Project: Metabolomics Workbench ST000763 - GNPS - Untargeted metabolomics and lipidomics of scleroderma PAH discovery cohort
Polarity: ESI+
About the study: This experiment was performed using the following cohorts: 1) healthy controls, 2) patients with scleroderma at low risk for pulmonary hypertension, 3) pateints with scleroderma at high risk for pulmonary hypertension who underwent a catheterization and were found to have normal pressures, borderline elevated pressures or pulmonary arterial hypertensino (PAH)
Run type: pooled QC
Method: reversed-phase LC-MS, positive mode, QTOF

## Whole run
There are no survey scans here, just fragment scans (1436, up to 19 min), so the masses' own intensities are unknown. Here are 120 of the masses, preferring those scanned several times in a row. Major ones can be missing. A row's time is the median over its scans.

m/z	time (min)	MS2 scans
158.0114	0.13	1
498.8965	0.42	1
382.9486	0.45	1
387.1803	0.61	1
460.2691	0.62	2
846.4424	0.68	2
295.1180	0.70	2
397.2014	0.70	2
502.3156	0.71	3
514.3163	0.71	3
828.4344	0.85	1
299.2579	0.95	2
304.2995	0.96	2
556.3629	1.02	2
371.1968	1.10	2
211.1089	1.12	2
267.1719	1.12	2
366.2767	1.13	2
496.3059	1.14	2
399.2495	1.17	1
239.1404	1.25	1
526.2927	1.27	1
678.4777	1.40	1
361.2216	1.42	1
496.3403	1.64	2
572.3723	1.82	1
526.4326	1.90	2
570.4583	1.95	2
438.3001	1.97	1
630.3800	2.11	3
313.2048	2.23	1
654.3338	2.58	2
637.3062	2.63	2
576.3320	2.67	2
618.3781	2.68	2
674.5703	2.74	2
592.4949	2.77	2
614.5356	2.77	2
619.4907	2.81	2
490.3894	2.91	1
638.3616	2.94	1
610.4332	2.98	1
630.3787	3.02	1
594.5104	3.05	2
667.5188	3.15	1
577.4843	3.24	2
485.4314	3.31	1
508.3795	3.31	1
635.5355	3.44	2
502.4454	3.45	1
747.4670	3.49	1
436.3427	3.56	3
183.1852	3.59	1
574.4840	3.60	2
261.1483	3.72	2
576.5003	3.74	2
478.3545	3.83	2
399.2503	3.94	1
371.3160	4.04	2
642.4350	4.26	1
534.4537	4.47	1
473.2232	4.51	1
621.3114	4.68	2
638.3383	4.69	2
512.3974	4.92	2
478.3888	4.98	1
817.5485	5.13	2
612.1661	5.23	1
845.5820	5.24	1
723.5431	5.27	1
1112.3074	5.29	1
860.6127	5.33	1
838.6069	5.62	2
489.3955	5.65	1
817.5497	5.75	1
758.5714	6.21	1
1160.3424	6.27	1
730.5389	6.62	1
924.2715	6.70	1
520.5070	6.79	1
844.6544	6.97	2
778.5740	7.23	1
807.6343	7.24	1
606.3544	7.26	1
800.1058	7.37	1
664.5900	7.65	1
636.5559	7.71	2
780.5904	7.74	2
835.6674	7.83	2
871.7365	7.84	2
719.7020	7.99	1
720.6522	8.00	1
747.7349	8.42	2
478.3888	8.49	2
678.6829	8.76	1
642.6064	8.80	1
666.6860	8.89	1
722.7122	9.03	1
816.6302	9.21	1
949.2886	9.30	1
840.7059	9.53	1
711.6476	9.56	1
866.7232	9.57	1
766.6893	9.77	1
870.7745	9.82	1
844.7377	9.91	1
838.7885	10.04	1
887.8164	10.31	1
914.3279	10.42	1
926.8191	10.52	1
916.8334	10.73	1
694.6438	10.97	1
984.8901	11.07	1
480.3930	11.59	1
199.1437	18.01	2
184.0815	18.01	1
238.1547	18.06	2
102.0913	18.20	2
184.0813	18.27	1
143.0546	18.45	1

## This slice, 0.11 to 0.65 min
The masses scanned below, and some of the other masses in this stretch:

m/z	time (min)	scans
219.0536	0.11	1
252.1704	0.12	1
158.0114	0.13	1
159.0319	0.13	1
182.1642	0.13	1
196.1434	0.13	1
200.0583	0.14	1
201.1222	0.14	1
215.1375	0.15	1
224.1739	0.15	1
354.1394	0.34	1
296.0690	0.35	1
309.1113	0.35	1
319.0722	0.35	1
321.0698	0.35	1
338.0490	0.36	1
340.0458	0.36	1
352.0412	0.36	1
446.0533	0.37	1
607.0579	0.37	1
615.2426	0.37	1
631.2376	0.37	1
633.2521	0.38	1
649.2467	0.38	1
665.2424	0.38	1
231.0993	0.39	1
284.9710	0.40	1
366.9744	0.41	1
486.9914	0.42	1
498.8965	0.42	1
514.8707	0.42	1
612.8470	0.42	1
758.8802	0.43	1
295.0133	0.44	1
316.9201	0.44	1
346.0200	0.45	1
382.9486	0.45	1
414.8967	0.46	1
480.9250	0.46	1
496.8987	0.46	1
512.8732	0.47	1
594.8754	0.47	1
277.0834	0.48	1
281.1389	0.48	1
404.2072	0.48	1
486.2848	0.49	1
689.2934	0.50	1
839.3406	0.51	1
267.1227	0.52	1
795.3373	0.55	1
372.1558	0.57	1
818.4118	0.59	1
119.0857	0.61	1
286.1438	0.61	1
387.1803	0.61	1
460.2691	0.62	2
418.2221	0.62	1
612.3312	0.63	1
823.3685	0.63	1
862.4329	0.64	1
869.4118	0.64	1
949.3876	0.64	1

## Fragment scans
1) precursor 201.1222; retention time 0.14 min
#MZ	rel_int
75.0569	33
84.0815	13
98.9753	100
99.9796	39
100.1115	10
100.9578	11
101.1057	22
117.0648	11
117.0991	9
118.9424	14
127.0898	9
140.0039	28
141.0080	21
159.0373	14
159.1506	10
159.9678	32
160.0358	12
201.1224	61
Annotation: Small ions: 117.0648 C4H9N2O2+, 100.1115 C6H14N+, 84.0815 C5H10N+. No formula scored well. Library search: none.

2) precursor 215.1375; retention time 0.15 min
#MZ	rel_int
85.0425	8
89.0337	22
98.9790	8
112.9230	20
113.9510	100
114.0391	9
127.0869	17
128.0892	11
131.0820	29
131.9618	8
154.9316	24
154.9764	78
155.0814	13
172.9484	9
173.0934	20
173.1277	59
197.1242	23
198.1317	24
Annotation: Precursor loses C2H2O to 173.1277. No formula scored well. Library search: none.

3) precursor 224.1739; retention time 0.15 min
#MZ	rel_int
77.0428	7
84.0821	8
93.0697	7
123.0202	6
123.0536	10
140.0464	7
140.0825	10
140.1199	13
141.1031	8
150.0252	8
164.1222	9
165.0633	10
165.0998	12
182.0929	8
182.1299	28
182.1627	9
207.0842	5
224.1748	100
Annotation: Precursor loses C2H2O to 182.1627, C3H9N to 165.0998. Small ions: 93.0697 C7H9+. No formula scored well. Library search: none.

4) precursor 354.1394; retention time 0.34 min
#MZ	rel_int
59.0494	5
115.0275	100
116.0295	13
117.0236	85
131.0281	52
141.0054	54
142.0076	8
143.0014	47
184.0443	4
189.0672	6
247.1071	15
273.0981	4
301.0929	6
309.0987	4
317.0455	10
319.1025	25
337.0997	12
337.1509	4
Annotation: Precursor loses H2O + NH3 to 319.1025. Small ions: 59.0494 C3H7O+. No formula scored well. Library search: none.

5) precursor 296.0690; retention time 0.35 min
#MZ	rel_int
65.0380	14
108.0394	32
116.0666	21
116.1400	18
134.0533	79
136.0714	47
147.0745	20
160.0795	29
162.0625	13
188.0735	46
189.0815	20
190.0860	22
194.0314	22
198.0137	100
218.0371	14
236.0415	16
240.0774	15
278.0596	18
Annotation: Tentative composition C12H14N3O4S+.

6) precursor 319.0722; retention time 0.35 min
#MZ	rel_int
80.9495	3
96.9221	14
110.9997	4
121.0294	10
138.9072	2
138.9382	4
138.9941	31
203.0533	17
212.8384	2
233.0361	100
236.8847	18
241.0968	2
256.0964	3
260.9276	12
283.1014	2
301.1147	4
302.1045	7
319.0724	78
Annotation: [M+H]+ of C17H15ClO4; best candidate, uncertain: Fenofibric acid, CC(C)(Oc1ccc(C(=O)c2ccc(Cl)cc2)cc1)C(=O)O.
Candidates for C17H15ClO4 [M+H]+, with the chance of each: Fenofibric acid, CC(C)(Oc1ccc(C(=O)c2ccc(Cl)cc2)cc1)C(=O)O: 0.69 | something else: 0.31
Peak formulas, by exact mass: m/z 121.0294 C7H5O2+ | m/z 138.9941 C7H4ClO+ | m/z 233.0361 C13H10ClO2+ loss of C4H6O2 | m/z 319.0724 precursor

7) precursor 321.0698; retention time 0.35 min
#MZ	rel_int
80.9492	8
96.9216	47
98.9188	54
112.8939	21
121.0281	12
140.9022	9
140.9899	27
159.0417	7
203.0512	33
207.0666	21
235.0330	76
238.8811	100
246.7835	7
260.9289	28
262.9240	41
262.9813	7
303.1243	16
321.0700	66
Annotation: Likely inorganic or metal-containing ion.

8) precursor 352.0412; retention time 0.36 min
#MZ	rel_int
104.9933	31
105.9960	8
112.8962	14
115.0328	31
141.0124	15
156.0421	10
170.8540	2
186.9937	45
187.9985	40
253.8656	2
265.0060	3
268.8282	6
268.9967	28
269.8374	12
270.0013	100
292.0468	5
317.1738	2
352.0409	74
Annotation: [M+H]+ of C14H13N3O4S2, probably Meloxicam, Cc1cnc(NC(=O)C2=C(O)c3ccccc3S(=O)(=O)N2C)s1.
Candidates for C14H13N3O4S2 [M+H]+, with the chance of each: Meloxicam, Cc1cnc(NC(=O)C2=C(O)c3ccccc3S(=O)(=O)N2C)s1: 0.86 | something else: 0.14
Peak formulas, by exact mass: m/z 115.0328 C4H7N2S+ (*Nc1ncc(C)s1) | m/z 141.0124 C5H5N2OS+ (*C(=O)Nc1ncc(C)s1) | m/z 186.9937 C6H5NO4S+• | m/z 352.0409 precursor

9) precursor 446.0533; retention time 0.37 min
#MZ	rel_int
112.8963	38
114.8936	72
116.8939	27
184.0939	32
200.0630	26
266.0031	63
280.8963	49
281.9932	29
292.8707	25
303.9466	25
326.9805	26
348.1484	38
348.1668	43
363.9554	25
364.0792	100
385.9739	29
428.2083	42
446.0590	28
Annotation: Tentative composition C20H21BrN3O2S+.

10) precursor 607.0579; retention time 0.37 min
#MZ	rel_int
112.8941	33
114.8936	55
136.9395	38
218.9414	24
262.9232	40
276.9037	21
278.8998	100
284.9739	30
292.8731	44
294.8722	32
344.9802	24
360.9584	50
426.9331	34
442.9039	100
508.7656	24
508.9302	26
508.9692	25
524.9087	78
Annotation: Likely inorganic or metal-containing ion.

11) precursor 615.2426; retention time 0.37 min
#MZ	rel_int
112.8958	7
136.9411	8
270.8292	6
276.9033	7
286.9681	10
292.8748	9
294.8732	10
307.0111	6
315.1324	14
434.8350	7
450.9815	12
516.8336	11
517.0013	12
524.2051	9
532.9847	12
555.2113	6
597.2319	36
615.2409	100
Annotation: Tentative composition C33H35N4O8+. This scan alone may not settle the call.

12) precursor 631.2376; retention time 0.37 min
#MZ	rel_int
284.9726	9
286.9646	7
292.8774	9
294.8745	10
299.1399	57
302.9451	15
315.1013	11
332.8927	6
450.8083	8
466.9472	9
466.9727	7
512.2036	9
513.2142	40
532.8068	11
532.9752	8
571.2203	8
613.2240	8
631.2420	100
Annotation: Tentative composition C33H35N4O9+.
Peak formulas, by exact mass: m/z 299.1399 C17H19N2O3+ | m/z 315.1013 C21H15O3+ | m/z 571.2203 C31H31N4O7+ loss of C2H4O2 | m/z 631.2420 precursor

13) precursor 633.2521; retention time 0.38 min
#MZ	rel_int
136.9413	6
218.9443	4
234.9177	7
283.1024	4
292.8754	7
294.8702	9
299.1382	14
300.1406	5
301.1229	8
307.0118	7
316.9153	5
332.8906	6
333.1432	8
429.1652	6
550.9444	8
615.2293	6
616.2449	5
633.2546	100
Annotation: Tentative composition C33H37N4O9+. The call may need more than this one scan.

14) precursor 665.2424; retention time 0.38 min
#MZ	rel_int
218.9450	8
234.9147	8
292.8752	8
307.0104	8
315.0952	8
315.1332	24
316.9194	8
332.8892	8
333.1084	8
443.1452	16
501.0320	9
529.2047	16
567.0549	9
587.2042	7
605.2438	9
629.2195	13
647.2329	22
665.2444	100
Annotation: Precursor loses H2O to 647.2329, 2 H2O to 629.2195. No formula scored well. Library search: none.

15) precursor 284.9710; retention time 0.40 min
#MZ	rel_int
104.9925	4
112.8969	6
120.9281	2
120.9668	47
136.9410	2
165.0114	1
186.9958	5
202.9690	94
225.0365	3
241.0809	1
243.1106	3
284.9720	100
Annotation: Likely inorganic or metal-containing ion.

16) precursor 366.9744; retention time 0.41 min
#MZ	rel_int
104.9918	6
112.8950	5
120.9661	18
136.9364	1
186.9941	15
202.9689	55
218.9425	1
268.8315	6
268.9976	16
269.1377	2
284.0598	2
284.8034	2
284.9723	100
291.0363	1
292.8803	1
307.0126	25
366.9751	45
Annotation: Likely inorganic or metal-containing ion.

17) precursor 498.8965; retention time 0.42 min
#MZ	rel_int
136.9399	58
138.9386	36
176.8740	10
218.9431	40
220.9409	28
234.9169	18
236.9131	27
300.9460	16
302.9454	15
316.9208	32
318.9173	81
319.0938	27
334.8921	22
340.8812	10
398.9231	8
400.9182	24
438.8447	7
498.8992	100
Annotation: Likely inorganic or metal-containing ion.

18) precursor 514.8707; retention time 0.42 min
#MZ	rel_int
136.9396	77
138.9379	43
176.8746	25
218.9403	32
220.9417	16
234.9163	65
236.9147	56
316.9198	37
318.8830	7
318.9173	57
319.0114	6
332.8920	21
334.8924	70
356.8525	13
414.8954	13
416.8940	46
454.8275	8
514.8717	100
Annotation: Likely inorganic or metal-containing ion.

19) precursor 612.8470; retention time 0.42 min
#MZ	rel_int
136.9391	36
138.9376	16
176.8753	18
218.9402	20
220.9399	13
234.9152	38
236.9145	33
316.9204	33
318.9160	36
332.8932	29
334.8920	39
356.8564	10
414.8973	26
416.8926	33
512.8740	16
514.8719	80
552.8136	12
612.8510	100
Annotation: Likely inorganic or metal-containing ion.

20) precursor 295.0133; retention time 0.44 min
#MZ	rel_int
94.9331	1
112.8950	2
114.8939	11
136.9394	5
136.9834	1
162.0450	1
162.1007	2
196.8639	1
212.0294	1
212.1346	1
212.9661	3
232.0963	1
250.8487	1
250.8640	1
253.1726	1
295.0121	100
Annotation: Likely inorganic or metal-containing ion.

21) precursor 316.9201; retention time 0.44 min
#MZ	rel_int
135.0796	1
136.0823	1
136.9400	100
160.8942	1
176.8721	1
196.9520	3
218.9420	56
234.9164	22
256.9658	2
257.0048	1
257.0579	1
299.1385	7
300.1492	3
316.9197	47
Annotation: Probably not a sample metabolite as such: salt cluster ion, C4H9O8PNaK2+.

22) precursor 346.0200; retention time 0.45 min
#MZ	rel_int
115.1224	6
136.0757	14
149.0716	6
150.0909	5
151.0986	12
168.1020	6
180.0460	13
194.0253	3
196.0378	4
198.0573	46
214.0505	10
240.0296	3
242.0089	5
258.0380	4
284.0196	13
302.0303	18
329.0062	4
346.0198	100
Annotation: Likely metal adduct ion.

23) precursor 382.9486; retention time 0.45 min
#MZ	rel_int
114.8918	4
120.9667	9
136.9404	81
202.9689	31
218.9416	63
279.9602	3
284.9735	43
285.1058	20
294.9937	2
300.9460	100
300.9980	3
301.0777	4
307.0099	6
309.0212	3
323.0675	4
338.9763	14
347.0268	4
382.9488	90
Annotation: Likely inorganic or metal-containing ion.

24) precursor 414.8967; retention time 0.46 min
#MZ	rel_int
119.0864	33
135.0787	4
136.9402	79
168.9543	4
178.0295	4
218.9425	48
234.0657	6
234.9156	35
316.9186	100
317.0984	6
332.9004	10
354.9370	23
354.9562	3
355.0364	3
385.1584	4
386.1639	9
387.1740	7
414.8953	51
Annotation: Likely inorganic or metal-containing ion.

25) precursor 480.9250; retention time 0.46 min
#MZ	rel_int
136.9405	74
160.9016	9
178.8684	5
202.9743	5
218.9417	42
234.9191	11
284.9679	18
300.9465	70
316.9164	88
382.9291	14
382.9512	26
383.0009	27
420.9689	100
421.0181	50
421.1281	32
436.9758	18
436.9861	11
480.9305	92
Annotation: Likely inorganic or metal-containing ion. This scan alone may not settle the call.

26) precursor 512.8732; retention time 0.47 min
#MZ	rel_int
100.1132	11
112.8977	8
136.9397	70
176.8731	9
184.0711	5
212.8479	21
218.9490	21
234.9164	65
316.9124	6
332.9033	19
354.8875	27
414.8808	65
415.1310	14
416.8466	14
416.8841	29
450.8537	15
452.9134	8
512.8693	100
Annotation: Likely inorganic or metal-containing ion. This scan alone may not settle the call.

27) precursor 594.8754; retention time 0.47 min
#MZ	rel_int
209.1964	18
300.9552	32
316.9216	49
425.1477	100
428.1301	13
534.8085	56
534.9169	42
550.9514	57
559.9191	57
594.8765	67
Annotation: Likely inorganic or metal-containing ion. This scan alone may not settle the call.

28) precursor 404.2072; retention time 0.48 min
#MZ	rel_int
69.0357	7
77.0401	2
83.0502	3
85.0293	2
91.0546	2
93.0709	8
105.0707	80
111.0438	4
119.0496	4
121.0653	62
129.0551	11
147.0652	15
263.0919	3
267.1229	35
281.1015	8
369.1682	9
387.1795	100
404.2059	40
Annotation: C22H30NO6+; most likely C22H26O6 as [M+NH4]+. No structure assigned.
Candidates for C22H26O6 [M+NH4]+, with the chance of each: Cc1ccc(C2OC3COC(c4ccc(C)cc4)OC3C(C(O)CO)O2)cc1: 0.47 | Cc1cccc(C2OC3COC(c4cccc(C)c4)OC3C(C(O)CO)O2)c1: 0.06 | Cc1ccccc1C1OC2COC(c3ccccc3C)OC2C(C(O)CO)O1: 0.05 | Cc1ccc(C2OCC(C3OC(c4ccc(C)cc4)OC3C(O)CO)O2)cc1: 0.04 | something else: 0.38
Peak formulas, by exact mass: m/z 93.0709 C7H9+ | m/z 105.0707 C8H9+ | m/z 111.0438 C6H7O2+ | m/z 119.0496 C8H7O+ | m/z 121.0653 C8H9O+ | m/z 129.0551 C6H9O3+ | m/z 147.0652 C6H11O4+ | m/z 267.1229 C14H19O5+ | m/z 281.1015 C14H17O6+ | m/z 369.1682 C22H25O5+ loss of H2O + NH3 | m/z 387.1795 C22H27O6+ loss of NH3 | m/z 404.2059 precursor

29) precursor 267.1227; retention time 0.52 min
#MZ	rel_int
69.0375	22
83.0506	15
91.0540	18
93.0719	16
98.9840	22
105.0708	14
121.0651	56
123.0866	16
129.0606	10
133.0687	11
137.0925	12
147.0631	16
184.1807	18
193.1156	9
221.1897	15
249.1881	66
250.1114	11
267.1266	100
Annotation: Precursor loses C6H10O4 to 121.0651, C6H10O5 to 105.0708. Small ions: 105.0708 C8H9+, 91.0540 C7H7+. No formula scored well. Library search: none.

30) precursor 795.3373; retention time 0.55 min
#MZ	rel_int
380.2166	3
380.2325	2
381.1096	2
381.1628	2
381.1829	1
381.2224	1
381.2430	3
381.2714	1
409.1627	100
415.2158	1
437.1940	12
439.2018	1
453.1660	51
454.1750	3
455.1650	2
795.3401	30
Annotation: Comes out with scan 28, and the two masses fit one molecule, C22H26O6, as [M+NH4]+ there and [2M+Na]+ here. So this ion is probably C44H52NaO12+.
Peak formulas, by exact mass: m/z 453.1660 C27H26NaO5+ | m/z 795.3401 precursor

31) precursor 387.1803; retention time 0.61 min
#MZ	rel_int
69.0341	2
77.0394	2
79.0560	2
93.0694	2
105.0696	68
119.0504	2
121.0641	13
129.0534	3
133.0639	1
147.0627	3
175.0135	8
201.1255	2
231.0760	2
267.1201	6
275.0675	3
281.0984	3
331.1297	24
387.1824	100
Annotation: [M+H]+ of C22H26O6; best candidate, uncertain: Cc1ccc(C2OC3COC(c4ccc(C)cc4)OC3C(C(O)CO)O2)cc1.
Candidates for C22H26O6 [M+H]+, with the chance of each: Cc1ccc(C2OC3COC(c4ccc(C)cc4)OC3C(C(O)CO)O2)cc1: 0.51 | Cc1ccc(C2OCC(C(O)C(O)C3COC(c4ccc(C)cc4)O3)O2)cc1: 0.05 | something else: 0.44
Peak formulas, by exact mass: m/z 105.0696 C8H9+ | m/z 121.0641 C8H9O+ | m/z 387.1824 precursor

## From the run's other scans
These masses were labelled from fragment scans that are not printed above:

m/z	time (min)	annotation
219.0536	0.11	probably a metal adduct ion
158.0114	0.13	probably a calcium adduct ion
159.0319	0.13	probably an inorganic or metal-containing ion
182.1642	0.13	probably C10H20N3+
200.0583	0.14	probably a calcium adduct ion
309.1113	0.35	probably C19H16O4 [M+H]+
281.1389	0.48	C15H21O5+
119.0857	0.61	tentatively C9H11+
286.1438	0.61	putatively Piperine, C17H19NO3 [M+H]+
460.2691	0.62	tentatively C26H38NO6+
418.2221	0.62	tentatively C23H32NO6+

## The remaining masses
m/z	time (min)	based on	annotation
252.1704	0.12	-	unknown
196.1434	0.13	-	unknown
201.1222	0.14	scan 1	unknown
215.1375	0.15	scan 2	unknown
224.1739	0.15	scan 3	unknown
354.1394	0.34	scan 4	unknown
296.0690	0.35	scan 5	tentatively C12H14N3O4S+
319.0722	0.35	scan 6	tentatively Fenofibric acid, C17H15ClO4 [M+H]+
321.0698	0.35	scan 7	probably an inorganic or metal-containing ion
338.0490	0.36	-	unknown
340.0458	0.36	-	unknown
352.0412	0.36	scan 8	likely Meloxicam, C14H13N3O4S2 [M+H]+
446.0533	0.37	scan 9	tentatively C20H21BrN3O2S+
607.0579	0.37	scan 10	probably an inorganic or metal-containing ion
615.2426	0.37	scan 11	tentatively C33H35N4O8+
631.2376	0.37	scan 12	tentatively C33H35N4O9+
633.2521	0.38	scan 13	tentatively C33H37N4O9+
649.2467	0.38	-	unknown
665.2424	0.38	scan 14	unknown
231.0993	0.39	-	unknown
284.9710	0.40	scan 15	probably an inorganic or metal-containing ion
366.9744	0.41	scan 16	probably an inorganic or metal-containing ion
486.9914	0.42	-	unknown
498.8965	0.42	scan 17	probably an inorganic or metal-containing ion
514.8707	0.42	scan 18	probably an inorganic or metal-containing ion
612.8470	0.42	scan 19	probably an inorganic or metal-containing ion
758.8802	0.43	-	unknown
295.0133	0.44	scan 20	probably an inorganic or metal-containing ion
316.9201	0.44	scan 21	probably a salt cluster ion
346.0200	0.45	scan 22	probably a metal adduct ion
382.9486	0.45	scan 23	probably an inorganic or metal-containing ion
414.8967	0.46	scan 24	probably an inorganic or metal-containing ion
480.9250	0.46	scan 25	probably an inorganic or metal-containing ion
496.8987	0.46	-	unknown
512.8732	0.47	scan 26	probably an inorganic or metal-containing ion
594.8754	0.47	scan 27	probably an inorganic or metal-containing ion
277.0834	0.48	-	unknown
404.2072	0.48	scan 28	probably C22H26O6 [M+NH4]+
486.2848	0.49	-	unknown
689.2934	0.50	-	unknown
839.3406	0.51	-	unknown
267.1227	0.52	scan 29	unknown
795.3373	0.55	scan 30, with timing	probably [2M+Na]+ of the molecule that gives 387.1803 (C22H26O6)
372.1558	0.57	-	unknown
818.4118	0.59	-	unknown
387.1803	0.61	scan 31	tentatively Cc1ccc(C2OC3COC(c4ccc(C)cc4)OC3C(C(O)CO)O2)cc1, C22H26O6 [M+H]+
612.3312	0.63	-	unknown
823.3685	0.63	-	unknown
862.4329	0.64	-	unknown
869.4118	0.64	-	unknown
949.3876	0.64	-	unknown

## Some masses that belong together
- At 0.61 min, 2 masses probably come from one molecule, tentatively Cc1ccc(C2OC3COC(c4ccc(C)cc4)OC3C(C(O)CO)O2)cc1 (C22H26O6): 387.1803 [M+H]+ and 795.3373 [2M+Na]+.